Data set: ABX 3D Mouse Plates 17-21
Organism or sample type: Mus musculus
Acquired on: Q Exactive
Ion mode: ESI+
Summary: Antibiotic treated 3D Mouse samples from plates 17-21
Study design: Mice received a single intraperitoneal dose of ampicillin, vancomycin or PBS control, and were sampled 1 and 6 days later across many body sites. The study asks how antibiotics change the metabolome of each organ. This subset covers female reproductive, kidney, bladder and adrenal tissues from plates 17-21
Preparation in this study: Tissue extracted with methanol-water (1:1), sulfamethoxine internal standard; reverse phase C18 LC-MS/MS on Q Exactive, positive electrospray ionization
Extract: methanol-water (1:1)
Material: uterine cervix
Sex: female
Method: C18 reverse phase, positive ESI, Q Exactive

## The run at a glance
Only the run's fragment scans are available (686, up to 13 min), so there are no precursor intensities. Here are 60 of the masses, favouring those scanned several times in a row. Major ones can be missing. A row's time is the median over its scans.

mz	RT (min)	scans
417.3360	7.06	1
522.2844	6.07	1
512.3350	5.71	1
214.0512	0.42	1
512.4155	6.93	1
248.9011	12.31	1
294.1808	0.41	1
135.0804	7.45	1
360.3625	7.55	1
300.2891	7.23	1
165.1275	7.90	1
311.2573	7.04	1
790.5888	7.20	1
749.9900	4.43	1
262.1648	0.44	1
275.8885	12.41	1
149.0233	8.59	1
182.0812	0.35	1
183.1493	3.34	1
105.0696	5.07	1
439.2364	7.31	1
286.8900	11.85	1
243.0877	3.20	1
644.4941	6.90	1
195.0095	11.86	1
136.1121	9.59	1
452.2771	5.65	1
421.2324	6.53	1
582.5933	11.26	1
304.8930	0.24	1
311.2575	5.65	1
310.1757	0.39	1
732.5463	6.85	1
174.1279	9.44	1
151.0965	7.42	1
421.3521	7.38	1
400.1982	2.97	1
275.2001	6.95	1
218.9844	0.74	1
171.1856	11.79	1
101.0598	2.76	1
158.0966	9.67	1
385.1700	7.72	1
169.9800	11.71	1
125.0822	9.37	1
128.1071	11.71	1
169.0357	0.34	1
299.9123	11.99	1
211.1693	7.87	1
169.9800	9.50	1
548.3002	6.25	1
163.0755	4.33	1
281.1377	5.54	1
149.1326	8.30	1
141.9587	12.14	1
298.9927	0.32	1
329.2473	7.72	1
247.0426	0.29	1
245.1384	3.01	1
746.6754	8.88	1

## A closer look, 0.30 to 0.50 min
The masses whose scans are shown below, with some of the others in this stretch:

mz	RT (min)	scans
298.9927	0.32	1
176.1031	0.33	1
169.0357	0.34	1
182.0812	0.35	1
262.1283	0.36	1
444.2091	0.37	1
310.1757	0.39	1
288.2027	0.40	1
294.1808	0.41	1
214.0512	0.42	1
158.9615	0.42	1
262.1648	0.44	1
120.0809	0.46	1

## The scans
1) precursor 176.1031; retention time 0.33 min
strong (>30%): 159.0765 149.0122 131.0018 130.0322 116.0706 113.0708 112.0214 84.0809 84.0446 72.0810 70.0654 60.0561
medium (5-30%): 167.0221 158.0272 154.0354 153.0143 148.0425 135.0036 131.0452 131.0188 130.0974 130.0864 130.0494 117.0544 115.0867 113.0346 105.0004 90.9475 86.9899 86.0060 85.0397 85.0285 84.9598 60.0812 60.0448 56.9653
Ion formula C6H14N3O3+; adduct and structure open.
Peak formulas, by exact mass:
- 60.0448: C2H6NO+ (loss of C4H8N2O2)
- 60.0812: C3H10N+ (loss of C3H4N2O3)
- 70.0654: C4H8N+ (loss of C2H6N2O3)
- 72.0810: C4H10N+ (loss of C2H4N2O3)
- 84.0446: C4H6NO+ (loss of C2H8N2O2)
- 84.0809: C5H10N+ (loss of CH4N2O3)
- 85.0285: C4H5O2+ (loss of C2H9N3O)
- 85.0397: C3H5N2O+ (loss of C3H9NO2)
- 113.0346: C4H5N2O2+
- 113.0708: C5H9N2O+ (loss of CH5NO2)
- 115.0867: C5H11N2O+ (loss of CH3NO2)
- 116.0706: C5H10NO2+ (loss of CH4N2O)
- 117.0544: C5H9O3+ (loss of CH5N3)
- 130.0494: C5H8NO3+ (loss of CH6N2)
- 130.0974: C5H12N3O+ (loss of CH2O2)
- 131.0452: C4H7N2O3+ (loss of C2H7N)
- 159.0765: C6H11N2O3+ (loss of NH3)
Chance of each structure for C6H13N3O3 [M+H]+:
- Citrulline, NC(=O)NCCCC(N)C(=O)O 28%
- 5-Guanidino-2-hydroxypentanoic acid, N=C(N)NCCCC(O)C(=O)O 6%
- none of these 66%

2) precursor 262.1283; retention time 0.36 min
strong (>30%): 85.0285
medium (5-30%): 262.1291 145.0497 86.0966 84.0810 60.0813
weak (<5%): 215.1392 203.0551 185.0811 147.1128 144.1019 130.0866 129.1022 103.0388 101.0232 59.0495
[M+H]+ of CAR 4:1;O2, C11H19NO6 (rule-based lipid annotation).
Peak formulas, by exact mass:
- 60.0813: C3H10N+
- 84.0810: C5H10N+ (loss of C6H10O6)
- 85.0285: C4H5O2+ (loss of C7H15NO4)
- 86.0966: C5H12N+ (loss of C6H8O6)
- 145.0497: C6H9O4+ (loss of C5H11NO2)
- 262.1291: precursor

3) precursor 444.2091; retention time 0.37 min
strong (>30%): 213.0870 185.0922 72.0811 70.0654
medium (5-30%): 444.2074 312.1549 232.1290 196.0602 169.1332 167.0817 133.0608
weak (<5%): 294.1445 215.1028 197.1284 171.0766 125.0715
C18H30N5O8+; most likely C18H29N5O8 as [M+H]+. No structure assigned.
Peak formulas, by exact mass:
- 70.0654: C4H8N+
- 72.0811: C4H10N+
- 133.0608: C4H9N2O3+
- 167.0817: C8H11N2O2+
- 169.1332: C9H17N2O+
- 185.0922: C8H13N2O3+
- 196.0602: C9H10NO4+
- 213.0870: C9H13N2O4+
- 232.1290: C9H18N3O4+
- 312.1549: C14H22N3O5+ (loss of C4H8N2O3)
- 444.2074: precursor
Chance of each structure for C18H29N5O8 [M+H]+:
- CC(C)C(NC(=O)C1CCCN1C(=O)C(N)CC(=O)O)C(=O)NC(CC(N)=O)C(=O)O (in silico) 18%
- none of these 82%

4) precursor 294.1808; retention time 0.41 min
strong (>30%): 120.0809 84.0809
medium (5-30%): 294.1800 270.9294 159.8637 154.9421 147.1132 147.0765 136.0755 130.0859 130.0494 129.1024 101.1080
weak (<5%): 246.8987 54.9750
C15H24N3O3+; most likely C15H23N3O3 as [M+H]+. No structure assigned.
Peak formulas, by exact mass:
- 84.0809: C5H10N+
- 101.1080: C5H13N2+ (loss of C10H11NO3)
- 120.0809: C8H10N+ (loss of C7H14N2O3)
- 129.1024: C6H13N2O+ (loss of C9H11NO2)
- 130.0494: C5H8NO3+ (loss of C10H16N2)
- 130.0859: C6H12NO2+ (loss of C9H12N2O)
- 136.0755: C8H10NO+ (loss of C7H14N2O2)
- 147.0765: C5H11N2O3+ (loss of C10H13N)
- 147.1132: C6H15N2O2+ (loss of C9H9NO)
- 294.1800: precursor
Chance of each structure for C15H23N3O3 [M+H]+:
- phenylalanyllysine, NCCCCC(NC(=O)C(N)Cc1ccccc1)C(=O)O 39%
- Lysylphenylalanine, NCCCCC(N)C(=O)NC(Cc1ccccc1)C(=O)O 25%
- NC(CCCCNC(=O)C(N)Cc1ccccc1)C(=O)O 3%
- none of these 33%

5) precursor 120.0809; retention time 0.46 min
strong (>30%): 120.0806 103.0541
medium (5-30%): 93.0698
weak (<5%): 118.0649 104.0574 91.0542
Ion formula C8H10N+; adduct and structure open. May be an in-source fragment.
Peak formulas, by exact mass:
- 91.0542: C7H7+ (loss of CH3N)
- 93.0698: C7H9+ (loss of HCN)
- 103.0541: C8H7+ (loss of NH3)
- 120.0806: precursor

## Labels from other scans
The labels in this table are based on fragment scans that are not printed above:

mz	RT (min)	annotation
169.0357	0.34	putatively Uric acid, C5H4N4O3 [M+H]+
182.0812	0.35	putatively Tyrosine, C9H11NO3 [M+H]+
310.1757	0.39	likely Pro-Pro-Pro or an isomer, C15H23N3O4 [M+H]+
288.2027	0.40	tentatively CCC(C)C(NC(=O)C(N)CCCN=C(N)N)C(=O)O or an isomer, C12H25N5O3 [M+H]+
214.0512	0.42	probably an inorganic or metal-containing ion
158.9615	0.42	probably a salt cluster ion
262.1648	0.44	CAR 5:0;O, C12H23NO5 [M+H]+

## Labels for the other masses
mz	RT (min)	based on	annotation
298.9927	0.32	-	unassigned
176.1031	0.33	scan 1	C6H14N3O3+
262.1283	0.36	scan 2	CAR 4:1;O2, C11H19NO6 [M+H]+
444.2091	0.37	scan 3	probably C18H29N5O8 [M+H]+
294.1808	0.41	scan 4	probably C15H23N3O3 [M+H]+
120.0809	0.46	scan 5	C8H10N+